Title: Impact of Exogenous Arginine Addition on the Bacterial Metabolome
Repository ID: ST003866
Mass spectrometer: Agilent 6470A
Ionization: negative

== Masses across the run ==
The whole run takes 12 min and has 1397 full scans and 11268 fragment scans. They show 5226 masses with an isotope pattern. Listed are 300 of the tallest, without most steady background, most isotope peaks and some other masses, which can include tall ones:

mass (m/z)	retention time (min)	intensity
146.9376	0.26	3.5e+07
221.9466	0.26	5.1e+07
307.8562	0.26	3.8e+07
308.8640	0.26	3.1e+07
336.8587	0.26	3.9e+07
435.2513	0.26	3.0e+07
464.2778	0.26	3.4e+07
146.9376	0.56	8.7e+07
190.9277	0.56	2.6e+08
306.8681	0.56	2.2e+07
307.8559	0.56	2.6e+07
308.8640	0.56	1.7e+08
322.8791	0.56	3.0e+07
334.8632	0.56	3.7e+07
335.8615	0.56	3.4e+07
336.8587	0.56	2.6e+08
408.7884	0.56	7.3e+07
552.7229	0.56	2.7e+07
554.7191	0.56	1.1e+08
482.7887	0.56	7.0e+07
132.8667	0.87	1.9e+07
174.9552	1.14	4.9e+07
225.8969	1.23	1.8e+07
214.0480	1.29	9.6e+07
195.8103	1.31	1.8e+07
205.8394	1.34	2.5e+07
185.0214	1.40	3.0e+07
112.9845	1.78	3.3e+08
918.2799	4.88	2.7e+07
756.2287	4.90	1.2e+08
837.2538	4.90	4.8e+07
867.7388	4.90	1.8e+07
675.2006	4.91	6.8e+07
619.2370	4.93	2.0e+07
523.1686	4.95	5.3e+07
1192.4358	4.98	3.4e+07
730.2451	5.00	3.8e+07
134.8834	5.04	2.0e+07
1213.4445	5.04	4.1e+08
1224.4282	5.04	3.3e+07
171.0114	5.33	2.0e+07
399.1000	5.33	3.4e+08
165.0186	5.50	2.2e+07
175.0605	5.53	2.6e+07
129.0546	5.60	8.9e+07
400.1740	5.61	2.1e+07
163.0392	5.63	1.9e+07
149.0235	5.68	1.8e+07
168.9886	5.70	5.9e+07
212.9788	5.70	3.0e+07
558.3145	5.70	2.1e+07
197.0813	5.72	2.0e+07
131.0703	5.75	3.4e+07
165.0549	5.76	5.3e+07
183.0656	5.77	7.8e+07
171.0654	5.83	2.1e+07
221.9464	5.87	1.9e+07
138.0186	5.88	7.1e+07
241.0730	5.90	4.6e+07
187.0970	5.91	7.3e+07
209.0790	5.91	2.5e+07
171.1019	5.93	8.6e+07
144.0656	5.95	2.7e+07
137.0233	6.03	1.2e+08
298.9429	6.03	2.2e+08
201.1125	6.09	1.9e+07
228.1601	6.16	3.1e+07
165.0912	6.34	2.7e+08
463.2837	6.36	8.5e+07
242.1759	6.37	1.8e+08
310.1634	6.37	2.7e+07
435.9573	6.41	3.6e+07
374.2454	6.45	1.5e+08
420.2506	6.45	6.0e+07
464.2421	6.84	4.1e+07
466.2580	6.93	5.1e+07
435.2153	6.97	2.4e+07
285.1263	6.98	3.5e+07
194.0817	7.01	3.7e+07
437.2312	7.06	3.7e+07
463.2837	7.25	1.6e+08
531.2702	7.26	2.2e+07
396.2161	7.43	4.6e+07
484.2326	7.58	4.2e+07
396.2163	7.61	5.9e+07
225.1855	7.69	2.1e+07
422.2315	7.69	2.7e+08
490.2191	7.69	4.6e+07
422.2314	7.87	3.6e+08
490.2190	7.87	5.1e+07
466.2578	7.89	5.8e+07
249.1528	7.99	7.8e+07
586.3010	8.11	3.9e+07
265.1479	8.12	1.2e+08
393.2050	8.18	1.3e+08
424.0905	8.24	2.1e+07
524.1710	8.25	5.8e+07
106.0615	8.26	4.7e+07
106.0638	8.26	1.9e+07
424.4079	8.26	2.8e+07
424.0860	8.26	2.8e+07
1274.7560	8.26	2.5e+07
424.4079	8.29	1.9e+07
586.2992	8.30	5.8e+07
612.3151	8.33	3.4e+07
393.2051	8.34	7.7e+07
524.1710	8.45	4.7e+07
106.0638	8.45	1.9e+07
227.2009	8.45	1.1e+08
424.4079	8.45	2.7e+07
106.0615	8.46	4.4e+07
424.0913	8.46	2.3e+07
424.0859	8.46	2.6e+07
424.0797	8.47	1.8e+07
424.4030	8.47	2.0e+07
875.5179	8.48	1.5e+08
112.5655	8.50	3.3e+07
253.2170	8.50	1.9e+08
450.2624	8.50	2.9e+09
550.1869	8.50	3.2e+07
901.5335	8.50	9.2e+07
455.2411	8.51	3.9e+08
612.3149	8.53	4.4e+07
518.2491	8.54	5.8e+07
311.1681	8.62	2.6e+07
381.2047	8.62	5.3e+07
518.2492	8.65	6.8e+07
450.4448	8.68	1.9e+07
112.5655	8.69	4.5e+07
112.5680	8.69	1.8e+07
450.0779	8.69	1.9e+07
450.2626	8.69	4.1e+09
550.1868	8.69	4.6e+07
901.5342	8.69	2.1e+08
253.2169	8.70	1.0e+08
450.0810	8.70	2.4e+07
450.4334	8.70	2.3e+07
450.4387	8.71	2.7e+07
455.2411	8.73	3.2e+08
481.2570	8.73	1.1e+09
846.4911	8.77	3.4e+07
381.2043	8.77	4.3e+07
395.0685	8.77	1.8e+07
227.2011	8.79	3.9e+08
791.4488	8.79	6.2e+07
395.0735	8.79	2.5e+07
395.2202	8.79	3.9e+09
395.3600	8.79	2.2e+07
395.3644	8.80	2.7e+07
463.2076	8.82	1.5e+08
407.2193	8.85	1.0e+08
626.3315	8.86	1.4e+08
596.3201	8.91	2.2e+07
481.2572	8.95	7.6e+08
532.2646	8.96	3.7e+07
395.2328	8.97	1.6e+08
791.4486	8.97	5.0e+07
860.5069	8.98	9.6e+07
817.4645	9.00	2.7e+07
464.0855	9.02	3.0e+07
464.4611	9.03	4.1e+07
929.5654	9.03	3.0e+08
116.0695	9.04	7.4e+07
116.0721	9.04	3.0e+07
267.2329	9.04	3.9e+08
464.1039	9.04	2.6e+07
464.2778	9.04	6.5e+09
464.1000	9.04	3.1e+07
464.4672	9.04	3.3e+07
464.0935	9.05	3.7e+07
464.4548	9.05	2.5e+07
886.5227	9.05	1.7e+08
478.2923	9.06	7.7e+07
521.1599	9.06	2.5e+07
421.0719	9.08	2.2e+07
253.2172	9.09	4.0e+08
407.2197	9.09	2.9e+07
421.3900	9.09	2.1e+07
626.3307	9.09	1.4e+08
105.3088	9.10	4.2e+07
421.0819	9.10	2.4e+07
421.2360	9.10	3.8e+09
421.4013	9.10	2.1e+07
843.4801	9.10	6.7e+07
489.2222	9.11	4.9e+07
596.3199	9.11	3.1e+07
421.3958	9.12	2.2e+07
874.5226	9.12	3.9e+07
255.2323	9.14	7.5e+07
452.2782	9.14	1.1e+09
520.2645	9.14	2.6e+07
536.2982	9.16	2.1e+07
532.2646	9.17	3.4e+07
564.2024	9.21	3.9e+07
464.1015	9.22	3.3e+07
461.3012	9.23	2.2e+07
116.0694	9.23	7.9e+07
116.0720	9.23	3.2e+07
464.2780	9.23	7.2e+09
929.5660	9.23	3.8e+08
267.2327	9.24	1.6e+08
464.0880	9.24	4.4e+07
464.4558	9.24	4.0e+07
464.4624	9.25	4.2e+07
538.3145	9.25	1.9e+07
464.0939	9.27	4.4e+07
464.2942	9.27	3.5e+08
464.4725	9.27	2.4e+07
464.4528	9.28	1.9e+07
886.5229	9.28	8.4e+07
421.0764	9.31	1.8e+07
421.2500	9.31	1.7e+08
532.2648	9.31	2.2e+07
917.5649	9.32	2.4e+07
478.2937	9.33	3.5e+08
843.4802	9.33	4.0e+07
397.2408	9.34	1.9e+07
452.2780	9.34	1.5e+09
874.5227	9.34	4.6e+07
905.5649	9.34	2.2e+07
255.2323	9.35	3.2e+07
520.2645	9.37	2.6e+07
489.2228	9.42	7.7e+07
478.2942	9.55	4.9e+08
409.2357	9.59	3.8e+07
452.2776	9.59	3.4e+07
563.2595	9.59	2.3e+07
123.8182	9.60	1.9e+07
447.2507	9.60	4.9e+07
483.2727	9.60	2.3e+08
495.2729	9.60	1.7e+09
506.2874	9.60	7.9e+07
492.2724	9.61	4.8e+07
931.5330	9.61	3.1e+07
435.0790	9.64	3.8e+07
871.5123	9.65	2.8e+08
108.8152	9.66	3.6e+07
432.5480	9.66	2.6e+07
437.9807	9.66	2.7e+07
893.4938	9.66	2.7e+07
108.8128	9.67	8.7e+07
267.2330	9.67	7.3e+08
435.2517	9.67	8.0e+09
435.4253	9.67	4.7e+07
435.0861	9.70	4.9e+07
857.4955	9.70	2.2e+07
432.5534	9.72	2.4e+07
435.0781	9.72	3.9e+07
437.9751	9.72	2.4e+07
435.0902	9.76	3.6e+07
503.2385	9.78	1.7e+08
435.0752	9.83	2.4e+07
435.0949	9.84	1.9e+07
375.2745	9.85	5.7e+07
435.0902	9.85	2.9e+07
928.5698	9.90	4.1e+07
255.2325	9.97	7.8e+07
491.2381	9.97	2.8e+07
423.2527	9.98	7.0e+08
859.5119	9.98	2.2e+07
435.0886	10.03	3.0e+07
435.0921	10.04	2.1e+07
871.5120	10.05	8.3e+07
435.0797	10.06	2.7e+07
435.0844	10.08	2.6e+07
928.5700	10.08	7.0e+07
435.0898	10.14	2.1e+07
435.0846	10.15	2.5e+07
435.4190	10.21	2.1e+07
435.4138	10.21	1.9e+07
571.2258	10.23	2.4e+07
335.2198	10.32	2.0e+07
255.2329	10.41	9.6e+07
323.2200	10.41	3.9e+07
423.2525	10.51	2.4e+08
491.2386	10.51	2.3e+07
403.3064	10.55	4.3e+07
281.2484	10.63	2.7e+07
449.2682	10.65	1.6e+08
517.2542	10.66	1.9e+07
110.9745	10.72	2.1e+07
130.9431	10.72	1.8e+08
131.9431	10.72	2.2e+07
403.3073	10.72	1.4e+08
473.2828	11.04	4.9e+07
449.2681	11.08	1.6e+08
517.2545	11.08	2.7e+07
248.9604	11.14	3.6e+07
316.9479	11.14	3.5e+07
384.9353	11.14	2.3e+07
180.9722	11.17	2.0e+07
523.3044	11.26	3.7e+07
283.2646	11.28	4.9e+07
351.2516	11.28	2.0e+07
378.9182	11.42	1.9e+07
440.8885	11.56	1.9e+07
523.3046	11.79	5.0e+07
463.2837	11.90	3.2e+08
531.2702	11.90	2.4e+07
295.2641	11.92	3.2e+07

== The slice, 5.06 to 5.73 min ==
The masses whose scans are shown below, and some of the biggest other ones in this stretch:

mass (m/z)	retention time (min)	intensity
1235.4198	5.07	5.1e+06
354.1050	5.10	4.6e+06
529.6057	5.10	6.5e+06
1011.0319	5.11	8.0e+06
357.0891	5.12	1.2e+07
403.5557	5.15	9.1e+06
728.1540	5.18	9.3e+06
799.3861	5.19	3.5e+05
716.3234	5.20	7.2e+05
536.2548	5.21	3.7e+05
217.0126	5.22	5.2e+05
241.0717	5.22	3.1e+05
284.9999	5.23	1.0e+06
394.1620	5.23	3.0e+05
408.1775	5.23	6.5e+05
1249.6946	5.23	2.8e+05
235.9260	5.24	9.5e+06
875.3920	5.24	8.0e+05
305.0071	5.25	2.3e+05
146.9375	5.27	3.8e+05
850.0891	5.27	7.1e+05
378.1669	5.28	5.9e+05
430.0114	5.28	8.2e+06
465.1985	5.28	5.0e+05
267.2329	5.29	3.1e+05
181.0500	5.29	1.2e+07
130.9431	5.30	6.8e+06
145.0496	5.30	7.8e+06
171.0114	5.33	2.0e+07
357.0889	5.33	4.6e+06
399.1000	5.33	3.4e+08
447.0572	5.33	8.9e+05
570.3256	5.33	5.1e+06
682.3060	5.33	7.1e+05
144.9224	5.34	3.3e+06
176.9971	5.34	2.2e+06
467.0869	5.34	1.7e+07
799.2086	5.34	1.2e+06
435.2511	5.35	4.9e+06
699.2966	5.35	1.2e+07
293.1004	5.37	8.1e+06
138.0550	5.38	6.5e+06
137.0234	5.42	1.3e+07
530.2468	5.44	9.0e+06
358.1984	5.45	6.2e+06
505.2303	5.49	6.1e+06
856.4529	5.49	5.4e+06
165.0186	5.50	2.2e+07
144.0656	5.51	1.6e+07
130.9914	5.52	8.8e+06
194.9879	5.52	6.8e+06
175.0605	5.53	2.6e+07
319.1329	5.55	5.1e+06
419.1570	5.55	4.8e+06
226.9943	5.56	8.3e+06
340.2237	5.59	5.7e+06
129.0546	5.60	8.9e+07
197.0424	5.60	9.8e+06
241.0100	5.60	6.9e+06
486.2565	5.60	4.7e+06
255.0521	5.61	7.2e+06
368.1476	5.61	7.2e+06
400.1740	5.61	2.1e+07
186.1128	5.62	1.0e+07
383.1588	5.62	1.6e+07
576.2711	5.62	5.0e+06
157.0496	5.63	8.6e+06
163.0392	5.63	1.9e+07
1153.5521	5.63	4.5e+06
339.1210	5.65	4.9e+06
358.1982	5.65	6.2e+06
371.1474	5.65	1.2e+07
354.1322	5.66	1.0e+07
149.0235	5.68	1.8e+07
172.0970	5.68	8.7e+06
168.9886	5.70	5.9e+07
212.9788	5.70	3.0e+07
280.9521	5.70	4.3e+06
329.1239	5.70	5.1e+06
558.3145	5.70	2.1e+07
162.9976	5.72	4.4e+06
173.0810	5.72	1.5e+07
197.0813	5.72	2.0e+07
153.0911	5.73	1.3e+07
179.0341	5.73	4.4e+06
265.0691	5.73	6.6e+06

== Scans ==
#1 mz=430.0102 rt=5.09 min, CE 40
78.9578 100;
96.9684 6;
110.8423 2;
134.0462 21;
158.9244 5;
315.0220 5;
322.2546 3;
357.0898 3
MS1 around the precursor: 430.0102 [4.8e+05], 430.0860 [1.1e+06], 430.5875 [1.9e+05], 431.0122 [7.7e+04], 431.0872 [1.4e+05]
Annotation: Reads as multiply charged ion. Another ion of the same compound would help confirm this. The spectrum may be mixed.

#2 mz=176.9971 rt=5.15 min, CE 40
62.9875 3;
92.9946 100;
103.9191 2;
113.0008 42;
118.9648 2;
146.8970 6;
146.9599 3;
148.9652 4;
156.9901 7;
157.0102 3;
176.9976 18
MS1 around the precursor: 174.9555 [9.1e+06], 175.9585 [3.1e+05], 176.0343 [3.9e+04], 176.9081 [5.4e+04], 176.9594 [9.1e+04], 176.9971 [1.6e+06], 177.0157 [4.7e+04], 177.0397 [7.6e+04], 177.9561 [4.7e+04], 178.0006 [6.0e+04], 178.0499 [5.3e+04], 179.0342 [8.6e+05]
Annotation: Ion formula C4H2F5O2-; adduct and structure open.
Peaks:
- 176.9976: C4H2F5O2- (precursor)
- 156.9901: C4HF4O2- (HF lost)
- 113.0008: C3HF4- (CHFO2 lost)
- 92.9946: C3F3- (CH2F2O2 lost)

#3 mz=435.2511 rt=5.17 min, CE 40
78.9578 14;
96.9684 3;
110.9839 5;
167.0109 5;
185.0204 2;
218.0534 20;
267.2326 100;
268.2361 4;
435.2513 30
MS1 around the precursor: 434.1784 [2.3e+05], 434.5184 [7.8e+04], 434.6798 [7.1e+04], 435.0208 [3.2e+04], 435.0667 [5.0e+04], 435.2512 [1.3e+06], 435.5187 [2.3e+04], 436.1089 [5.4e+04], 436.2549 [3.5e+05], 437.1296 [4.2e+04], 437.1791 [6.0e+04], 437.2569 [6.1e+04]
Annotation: Lipid LPA 18:1 (C21H41O7P, [M-H]-); chains and positions are not fixed.
Peaks:
- 435.2513: C21H40O7P- (precursor)
- 267.2326: C17H31O2- (C4H9O5P lost)
- 167.0109: C4H8O5P-
- 110.9839: CH4O4P-
- 78.9578: O3P-

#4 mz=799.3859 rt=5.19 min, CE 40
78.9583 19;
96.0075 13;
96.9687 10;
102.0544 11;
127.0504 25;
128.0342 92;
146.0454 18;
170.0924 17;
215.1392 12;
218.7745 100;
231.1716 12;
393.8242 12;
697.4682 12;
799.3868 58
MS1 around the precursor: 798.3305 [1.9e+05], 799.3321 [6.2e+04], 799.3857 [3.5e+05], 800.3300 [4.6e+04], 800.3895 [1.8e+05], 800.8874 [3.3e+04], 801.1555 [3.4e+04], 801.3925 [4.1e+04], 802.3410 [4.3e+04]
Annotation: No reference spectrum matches. No confident formula.

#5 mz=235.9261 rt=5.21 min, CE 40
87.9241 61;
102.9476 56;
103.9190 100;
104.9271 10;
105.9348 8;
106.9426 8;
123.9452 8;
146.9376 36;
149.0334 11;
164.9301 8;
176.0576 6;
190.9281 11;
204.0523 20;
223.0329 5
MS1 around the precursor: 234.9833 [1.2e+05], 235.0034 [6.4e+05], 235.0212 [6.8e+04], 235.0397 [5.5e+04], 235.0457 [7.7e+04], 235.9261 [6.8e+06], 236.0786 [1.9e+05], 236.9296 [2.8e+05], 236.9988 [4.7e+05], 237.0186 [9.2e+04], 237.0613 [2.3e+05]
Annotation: Reads as inorganic or metal-containing ion.

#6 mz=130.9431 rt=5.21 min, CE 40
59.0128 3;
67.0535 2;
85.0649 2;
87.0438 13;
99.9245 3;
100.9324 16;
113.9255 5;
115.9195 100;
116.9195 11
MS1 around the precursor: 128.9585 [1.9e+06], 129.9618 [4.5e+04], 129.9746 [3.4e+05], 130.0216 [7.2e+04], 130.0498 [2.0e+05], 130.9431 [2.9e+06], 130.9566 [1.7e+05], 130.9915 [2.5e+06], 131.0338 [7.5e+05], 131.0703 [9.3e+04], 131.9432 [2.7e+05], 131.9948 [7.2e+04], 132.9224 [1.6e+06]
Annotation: Reads as inorganic or metal-containing ion. The spectrum may be mixed.

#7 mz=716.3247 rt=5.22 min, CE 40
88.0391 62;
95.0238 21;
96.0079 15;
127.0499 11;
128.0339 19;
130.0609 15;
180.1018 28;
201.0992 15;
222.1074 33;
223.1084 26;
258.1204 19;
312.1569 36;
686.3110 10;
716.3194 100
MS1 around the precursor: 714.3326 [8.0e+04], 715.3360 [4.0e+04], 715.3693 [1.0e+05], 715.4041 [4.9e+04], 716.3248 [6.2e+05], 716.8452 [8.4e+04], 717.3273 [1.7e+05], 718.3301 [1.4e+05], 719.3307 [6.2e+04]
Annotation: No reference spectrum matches. No confident formula. Mass differences fit CH2O to 686.3110.

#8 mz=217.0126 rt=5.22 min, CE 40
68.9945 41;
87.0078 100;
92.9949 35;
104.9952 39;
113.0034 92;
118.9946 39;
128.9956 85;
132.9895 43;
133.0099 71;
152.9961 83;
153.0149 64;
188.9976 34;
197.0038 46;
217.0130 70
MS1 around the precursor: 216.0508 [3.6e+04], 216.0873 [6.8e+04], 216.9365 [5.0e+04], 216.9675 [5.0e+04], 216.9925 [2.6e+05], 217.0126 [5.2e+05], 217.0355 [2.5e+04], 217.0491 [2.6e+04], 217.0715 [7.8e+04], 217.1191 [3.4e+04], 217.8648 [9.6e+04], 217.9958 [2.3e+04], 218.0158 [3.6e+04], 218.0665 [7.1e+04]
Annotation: Best ion formula, uncertain: C6H5F4O4-. The spectrum may be mixed.
Peaks:
- 217.0130: C6H5F4O4- (precursor)
- 152.9961: C5HF4O- (CH2O2 + H2O lost)
- 133.0099: C5H3F2O2- (CH2F2O2 lost)
- 132.9895: C5F3O-
- 113.0034: C5H2FO2-
- 104.9952: C4F3- (C2H5FO4 lost)
- 92.9949: C3F3- (C3H5FO4 lost)
- 87.0078: C3H3O3- (C3H2F4O lost)
- 68.9945: CF3- (C5H5FO4 lost)

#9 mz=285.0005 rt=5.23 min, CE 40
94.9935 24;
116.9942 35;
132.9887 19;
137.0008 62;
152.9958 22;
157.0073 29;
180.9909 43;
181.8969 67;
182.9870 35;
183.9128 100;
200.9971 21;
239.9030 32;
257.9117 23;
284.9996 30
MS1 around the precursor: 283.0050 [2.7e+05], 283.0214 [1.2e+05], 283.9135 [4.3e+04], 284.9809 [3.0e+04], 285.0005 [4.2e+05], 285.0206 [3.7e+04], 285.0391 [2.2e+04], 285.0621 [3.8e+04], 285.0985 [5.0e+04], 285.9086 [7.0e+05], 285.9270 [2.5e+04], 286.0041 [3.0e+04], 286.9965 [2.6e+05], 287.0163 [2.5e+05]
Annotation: Ion formula C7H4F7O4-; adduct and structure open. Some main peaks are unassigned, so the spectrum may be mixed.

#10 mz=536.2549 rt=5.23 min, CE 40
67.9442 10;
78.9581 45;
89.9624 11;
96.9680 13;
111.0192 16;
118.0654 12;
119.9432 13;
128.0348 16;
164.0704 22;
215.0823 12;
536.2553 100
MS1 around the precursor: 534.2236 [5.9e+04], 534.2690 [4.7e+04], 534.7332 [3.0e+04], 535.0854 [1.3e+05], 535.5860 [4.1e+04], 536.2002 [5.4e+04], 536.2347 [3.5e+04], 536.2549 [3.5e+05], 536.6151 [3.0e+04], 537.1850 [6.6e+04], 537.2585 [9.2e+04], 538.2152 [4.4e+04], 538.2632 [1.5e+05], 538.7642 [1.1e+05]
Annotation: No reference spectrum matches. No confident formula.

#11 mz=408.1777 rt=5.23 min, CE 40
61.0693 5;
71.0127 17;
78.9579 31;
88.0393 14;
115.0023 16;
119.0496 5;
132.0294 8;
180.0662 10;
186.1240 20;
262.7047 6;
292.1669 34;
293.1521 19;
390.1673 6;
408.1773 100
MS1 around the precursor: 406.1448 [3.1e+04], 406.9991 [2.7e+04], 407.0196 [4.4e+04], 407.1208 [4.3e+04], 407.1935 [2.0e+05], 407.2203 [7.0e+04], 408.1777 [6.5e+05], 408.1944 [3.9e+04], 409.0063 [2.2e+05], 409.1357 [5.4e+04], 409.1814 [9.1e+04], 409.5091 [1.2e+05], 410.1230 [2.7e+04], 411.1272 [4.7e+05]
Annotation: [M-H]- of C19H27N3O7; a weak lead is Tyr-Leu-Asp, CC(C)CC(NC(=O)C(N)Cc1ccc(O)cc1)C(=O)NC(CC(=O)O)C(=O)O or something close to it.
Peaks:
- 408.1773: C19H26N3O7- (precursor)
- 390.1673: C19H24N3O6- (H2O lost)
- 293.1521: C18H19N3O-•
- 186.1240: C8H16N3O2-
- 180.0662: C9H10NO3-
- 132.0294: C4H6NO4-
- 119.0496: C8H7O-
- 115.0023: C4H3O4-
- 88.0393: C3H6NO2-
- 71.0127: C3H3O2-

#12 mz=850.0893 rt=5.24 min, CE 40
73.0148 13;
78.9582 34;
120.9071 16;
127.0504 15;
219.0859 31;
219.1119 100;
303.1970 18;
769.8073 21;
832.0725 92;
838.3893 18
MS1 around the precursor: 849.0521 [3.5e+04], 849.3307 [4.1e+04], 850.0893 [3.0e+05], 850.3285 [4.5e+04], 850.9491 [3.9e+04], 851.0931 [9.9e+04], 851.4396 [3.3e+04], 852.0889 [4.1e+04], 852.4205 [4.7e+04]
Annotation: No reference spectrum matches. No confident formula. Mass differences fit H2O to 832.0725.

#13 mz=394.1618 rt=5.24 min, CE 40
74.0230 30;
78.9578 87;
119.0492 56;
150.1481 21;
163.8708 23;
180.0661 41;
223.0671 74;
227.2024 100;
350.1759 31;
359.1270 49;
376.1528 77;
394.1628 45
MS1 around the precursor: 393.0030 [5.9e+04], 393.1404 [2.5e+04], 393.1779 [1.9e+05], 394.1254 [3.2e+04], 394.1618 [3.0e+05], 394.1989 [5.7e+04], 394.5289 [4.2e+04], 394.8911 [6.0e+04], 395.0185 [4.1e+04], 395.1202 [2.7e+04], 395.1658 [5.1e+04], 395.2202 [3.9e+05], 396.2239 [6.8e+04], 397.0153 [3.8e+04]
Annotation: C18H24N3O7-; most likely C18H25N3O7 as [M-H]-. No structure assigned.

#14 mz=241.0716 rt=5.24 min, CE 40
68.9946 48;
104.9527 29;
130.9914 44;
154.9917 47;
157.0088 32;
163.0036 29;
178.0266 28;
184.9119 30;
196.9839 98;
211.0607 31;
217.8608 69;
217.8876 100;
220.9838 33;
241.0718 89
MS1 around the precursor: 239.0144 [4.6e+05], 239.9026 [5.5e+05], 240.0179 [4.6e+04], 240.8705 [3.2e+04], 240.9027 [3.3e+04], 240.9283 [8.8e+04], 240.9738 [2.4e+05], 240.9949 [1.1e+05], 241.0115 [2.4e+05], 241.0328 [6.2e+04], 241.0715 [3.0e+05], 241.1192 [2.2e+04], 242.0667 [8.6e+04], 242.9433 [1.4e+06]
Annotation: Best ion formula, uncertain: C11H13O6-. Another ion of the same compound would help confirm this. Some main peaks are unassigned, so the spectrum may be mixed. The spectrum may be mixed.

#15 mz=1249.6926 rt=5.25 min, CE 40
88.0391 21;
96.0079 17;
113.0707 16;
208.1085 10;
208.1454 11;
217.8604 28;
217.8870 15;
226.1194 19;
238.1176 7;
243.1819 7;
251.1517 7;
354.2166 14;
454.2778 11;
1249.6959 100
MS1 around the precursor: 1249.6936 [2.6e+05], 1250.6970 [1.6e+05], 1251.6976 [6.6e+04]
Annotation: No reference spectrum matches. No confident formula.

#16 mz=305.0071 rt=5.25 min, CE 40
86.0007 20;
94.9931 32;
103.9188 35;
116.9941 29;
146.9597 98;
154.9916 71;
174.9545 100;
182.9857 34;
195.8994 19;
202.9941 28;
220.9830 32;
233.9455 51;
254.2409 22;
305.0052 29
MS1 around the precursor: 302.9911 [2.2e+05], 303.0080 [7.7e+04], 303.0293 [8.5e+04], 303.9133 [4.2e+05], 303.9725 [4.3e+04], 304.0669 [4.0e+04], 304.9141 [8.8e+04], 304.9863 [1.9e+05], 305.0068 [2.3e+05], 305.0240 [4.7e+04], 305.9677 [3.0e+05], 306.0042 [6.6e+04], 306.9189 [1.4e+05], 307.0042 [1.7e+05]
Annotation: Reads as inorganic or metal-containing ion. The spectrum may be mixed.

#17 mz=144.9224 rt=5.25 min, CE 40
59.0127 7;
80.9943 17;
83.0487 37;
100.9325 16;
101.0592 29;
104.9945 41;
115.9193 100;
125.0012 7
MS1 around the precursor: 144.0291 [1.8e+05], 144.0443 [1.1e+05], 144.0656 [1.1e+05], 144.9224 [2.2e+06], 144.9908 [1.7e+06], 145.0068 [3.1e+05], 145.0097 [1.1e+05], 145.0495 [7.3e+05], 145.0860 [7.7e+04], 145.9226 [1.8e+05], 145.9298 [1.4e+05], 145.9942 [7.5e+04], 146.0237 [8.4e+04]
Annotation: Reads as iron adduct ion (FeC2HO4-). The spectrum may be mixed.

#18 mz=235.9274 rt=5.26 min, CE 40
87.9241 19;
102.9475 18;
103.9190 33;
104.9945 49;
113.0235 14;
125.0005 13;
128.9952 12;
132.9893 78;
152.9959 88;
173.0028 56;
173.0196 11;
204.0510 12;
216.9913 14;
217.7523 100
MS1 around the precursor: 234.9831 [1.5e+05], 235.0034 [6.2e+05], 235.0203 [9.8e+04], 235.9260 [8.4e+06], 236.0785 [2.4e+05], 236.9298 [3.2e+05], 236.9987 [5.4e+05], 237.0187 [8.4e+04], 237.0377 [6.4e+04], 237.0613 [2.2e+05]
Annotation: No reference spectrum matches. No confident formula.

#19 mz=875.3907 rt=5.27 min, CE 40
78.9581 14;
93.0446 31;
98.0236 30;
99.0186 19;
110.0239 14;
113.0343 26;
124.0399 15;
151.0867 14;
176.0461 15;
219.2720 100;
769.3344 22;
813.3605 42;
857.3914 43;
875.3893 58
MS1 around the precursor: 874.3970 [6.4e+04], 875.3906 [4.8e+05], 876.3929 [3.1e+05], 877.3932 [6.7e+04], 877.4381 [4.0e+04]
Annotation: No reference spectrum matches. No confident formula.

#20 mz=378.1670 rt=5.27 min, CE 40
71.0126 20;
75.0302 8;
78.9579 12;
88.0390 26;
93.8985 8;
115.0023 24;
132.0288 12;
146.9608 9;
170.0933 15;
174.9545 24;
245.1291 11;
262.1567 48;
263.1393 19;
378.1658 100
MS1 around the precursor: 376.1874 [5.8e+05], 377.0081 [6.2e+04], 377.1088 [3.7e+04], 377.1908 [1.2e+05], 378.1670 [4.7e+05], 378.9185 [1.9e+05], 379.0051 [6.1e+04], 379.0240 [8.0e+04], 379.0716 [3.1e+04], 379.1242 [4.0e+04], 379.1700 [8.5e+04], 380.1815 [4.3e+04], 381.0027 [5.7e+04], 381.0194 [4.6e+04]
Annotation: Best ion formula, uncertain: C18H24N3O6-.
Peaks:
- 378.1658: C18H24N3O6- (precursor)
- 263.1393: C14H19N2O3- (C4H5NO3 lost)
- 245.1291: C14H17N2O2- (C4H7NO4 lost)
- 170.0933: C7H12N3O2-
- 132.0288: C4H6NO4-
- 115.0023: C4H3O4-
- 88.0390: C3H6NO2-
- 71.0126: C3H3O2-
Ranked candidates for C18H25N3O6 [M-H]-:
- Phe-Val-Asp, CC(C)C(NC(=O)C(N)Cc1ccccc1)C(=O)NC(CC(=O)O)C(=O)O 0.12
- CCCC(NC(=O)C(N)Cc1ccccc1)C(=O)NC(CC(=O)O)C(=O)O (in silico) 0.10
- Val-Phe-Asp, CC(C)C(N)C(=O)NC(Cc1ccccc1)C(=O)NC(CC(=O)O)C(=O)O 0.09
- other 0.69

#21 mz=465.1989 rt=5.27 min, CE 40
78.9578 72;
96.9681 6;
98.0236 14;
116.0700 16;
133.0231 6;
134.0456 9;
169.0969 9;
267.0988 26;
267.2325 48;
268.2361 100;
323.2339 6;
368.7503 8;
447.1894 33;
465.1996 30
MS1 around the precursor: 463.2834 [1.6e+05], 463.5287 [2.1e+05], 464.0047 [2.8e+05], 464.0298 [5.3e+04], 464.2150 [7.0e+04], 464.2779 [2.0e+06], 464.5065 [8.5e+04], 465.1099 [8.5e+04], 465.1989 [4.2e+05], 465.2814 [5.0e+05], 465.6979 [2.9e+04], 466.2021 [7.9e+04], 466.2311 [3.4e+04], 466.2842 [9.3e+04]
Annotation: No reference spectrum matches. No confident formula. Mass differences fit H2O to 447.1894. The spectrum may be mixed.

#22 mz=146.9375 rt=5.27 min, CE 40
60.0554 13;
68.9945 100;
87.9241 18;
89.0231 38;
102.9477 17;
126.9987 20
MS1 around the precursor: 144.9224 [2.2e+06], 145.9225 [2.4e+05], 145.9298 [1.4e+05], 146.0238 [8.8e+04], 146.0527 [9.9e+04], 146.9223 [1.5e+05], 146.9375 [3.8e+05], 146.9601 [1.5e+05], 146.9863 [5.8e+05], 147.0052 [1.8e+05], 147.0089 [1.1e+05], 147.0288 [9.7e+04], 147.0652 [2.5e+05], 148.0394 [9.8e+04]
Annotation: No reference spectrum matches. No confident formula. The spectrum may be mixed.

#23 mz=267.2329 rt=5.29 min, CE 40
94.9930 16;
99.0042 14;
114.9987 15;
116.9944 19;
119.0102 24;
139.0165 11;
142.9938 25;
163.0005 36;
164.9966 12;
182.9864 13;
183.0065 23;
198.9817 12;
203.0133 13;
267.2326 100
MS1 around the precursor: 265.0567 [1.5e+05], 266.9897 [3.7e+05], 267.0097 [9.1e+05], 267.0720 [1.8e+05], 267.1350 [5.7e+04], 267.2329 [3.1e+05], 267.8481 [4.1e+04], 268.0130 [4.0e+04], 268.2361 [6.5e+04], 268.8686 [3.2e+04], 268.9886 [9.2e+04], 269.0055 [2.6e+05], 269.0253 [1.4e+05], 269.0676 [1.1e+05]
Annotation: Ion formula C17H31O2-; adduct and structure open. Possibly formed in the source. Some main peaks are unassigned, so the spectrum may be mixed. The spectrum may be mixed.

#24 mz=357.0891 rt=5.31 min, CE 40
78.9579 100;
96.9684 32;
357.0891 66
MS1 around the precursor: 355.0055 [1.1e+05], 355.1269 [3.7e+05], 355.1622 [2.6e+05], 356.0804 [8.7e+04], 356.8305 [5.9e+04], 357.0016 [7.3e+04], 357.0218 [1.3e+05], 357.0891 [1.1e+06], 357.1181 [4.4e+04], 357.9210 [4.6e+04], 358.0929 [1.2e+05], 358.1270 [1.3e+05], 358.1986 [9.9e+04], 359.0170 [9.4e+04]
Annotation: Ion formula C11H22N2O7PS-; adduct and structure open.
Peaks:
- 357.0891: C11H22N2O7PS- (precursor)
- 96.9684: H2O4P-
- 78.9579: O3P-

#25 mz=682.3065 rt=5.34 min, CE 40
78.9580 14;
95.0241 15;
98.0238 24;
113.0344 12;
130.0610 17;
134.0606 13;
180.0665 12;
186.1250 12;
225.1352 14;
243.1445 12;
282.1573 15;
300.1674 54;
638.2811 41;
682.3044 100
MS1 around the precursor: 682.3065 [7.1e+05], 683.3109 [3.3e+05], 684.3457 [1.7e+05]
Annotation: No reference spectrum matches. No confident formula.

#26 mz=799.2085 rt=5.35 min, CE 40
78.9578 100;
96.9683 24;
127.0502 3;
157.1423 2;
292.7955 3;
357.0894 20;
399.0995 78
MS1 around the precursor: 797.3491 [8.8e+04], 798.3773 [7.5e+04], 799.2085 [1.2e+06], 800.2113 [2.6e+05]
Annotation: Best ion formula, uncertain: C26H49N4O16P2S2-. Another ion of the same compound would help confirm this.
Peaks:
- 96.9683: H2O4P-
- 78.9578: O3P-

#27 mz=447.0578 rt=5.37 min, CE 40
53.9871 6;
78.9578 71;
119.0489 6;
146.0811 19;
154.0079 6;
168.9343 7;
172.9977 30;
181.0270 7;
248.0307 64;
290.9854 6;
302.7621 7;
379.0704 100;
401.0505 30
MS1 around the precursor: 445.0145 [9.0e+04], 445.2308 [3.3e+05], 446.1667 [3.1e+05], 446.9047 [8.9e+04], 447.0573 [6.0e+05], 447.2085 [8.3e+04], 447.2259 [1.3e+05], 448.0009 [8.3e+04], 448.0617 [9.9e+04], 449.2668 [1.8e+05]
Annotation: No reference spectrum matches. No confident formula. Mass differences fit CH2O2 to 401.0505.

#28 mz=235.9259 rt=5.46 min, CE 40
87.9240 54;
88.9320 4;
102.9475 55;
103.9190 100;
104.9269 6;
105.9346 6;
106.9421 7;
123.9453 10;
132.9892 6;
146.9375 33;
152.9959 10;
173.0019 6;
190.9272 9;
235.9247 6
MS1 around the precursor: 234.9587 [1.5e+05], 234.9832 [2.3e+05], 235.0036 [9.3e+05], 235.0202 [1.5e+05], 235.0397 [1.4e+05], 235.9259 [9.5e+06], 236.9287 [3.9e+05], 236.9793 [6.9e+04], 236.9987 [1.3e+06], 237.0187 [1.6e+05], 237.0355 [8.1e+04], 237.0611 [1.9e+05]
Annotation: Reads as inorganic or metal-containing ion.

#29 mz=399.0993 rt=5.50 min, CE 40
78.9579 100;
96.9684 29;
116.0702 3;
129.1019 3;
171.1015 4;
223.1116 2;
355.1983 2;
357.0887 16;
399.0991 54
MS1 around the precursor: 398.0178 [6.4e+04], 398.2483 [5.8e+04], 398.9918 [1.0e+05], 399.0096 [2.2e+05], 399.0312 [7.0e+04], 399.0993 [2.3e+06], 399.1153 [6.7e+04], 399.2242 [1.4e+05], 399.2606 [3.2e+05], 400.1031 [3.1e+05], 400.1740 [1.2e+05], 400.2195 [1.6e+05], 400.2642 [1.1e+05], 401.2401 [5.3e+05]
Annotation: [M-H]- of C13H25N2O8PS; a weak lead is S-acetylphosphopantotheine, CC(=O)SCCNC(=O)CCNC(=O)C(O)C(C)(C)COP(=O)(O)O or something close to it.
Peaks:
- 399.0991: C13H24N2O8PS- (precursor)
- 357.0887: C11H22N2O7PS- (C2H2O lost)
- 96.9684: H2O4P-
- 78.9579: O3P-
Ranked candidates for C13H25N2O8PS [M-H]-:
- S-acetylphosphopantotheine, CC(=O)SCCNC(=O)CCNC(=O)C(O)C(C)(C)COP(=O)(O)O 0.38
- other 0.62

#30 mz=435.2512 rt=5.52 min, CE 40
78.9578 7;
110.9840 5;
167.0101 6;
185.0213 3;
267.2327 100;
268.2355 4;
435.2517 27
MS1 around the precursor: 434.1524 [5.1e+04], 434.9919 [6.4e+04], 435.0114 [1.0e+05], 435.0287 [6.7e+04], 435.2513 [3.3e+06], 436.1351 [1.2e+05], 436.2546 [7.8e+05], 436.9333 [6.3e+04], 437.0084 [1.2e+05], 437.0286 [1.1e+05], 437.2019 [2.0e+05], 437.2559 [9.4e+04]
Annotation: Lipid LPA 18:1 (C21H41O7P, [M-H]-); chains and positions are not fixed.
Peaks:
- 435.2517: C21H40O7P- (precursor)
- 267.2327: C17H31O2- (C4H9O5P lost)
- 167.0101: C4H8O5P-
- 110.9840: CH4O4P-
- 78.9578: O3P-

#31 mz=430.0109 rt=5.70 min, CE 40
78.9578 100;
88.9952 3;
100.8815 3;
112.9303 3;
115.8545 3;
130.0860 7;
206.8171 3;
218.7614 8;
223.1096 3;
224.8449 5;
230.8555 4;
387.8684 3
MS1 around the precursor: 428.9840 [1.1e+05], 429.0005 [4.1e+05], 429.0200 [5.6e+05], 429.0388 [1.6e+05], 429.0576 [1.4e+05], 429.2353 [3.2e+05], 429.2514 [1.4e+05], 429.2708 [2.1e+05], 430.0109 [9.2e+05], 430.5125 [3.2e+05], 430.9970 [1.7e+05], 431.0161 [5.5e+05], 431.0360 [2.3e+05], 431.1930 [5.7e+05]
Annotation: Reads as inorganic or metal-containing ion.

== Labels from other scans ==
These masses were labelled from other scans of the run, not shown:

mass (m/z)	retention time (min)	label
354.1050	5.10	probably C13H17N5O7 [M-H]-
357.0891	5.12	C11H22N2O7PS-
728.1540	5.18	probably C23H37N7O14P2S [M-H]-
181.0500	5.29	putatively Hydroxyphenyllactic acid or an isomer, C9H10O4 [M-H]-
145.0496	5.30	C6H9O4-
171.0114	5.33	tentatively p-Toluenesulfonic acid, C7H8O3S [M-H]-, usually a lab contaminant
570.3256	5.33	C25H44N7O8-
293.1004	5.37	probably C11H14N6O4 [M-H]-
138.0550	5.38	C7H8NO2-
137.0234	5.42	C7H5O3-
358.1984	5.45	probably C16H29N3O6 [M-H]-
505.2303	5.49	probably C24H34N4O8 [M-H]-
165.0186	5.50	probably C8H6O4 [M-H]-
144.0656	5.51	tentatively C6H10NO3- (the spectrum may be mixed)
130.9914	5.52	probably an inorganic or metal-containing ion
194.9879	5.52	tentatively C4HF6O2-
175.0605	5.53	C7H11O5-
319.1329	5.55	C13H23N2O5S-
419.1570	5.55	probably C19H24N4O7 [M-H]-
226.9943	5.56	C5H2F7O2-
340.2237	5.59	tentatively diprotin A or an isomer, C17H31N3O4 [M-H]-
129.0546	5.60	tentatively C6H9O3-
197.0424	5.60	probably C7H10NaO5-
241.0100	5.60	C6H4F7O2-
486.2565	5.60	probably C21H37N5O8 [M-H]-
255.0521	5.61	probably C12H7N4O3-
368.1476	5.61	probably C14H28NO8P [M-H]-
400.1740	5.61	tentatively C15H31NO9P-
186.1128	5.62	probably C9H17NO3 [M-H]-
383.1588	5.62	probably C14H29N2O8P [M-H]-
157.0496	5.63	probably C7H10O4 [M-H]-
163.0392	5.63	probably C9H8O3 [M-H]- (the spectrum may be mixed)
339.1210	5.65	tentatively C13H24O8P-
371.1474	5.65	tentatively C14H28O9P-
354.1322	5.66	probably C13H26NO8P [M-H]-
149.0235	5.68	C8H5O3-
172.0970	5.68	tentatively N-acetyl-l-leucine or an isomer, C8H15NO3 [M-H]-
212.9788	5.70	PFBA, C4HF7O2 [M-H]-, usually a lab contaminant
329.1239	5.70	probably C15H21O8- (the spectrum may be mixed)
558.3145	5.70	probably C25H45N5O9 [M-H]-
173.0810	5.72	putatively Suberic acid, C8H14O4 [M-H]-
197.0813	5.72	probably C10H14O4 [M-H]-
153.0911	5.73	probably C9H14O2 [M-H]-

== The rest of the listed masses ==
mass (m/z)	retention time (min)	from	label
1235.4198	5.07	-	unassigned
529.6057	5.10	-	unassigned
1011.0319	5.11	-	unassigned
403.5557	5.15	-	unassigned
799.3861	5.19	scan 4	unassigned
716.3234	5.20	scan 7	unassigned
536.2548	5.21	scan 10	unassigned
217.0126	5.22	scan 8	tentatively C6H5F4O4- (the spectrum may be mixed)
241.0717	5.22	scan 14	tentatively C11H13O6- (the spectrum may be mixed)
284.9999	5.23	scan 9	probably C7H4F7O4- (the spectrum may be mixed)
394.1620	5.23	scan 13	probably C18H25N3O7 [M-H]-
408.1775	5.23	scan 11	tentatively Tyr-Leu-Asp or an isomer, C19H27N3O7 [M-H]-
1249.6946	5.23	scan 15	unassigned
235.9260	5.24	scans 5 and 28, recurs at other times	probably an inorganic or metal-containing ion (perhaps background, or a peak's tail)
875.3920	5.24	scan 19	unassigned
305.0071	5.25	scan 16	probably an inorganic or metal-containing ion
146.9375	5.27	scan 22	unassigned
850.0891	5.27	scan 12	unassigned
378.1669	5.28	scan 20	tentatively C18H24N3O6-
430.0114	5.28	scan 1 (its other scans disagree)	probably a multiply charged ion
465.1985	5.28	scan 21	unassigned
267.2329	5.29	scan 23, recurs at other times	probably C17H31O2- (the spectrum may be mixed) (perhaps background, or a peak's tail)
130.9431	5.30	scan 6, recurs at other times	probably an inorganic or metal-containing ion (perhaps background, or a peak's tail)
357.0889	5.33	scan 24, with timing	C11H22N2O7PS-, probably an in-source fragment of the molecule that gives 399.1000 (tentatively S-acetylphosphopantotheine or an isomer)
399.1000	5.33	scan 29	tentatively S-acetylphosphopantotheine or an isomer, C13H25N2O8PS [M-H]-
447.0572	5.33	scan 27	unassigned
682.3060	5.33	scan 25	unassigned
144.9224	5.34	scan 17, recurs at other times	probably an iron adduct ion (perhaps background, or a peak's tail)
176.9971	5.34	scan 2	C4H2F5O2-
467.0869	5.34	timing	probably [M-H+HCOONa]- of the molecule that gives 399.1000 (tentatively S-acetylphosphopantotheine or an isomer)
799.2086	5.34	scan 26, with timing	probably [2M-H]- of the molecule that gives 399.1000 (tentatively S-acetylphosphopantotheine or an isomer)
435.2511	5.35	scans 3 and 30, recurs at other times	LPA 18:1, C21H41O7P [M-H]- (perhaps background, or a peak's tail)
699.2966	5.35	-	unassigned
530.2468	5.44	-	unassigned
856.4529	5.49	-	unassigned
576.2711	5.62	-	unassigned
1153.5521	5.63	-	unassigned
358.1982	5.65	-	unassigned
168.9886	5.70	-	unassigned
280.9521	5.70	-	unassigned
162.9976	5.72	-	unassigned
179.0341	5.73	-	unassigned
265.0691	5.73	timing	probably [M-H+HCOONa]- of the molecule that gives 197.0813 (C10H14O4)

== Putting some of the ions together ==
- At 5.33 min, 4 masses probably come from one molecule, tentatively S-acetylphosphopantotheine or an isomer (C13H25N2O8PS): 399.1000 [M-H]-, 467.0869 [M-H+HCOONa]-, 799.2086 [2M-H]- and 357.0889 fragment.
- At 5.72 min, 2 masses probably come from one molecule, C10H14O4: 197.0813 [M-H]- and 265.0691 [M-H+HCOONa]-.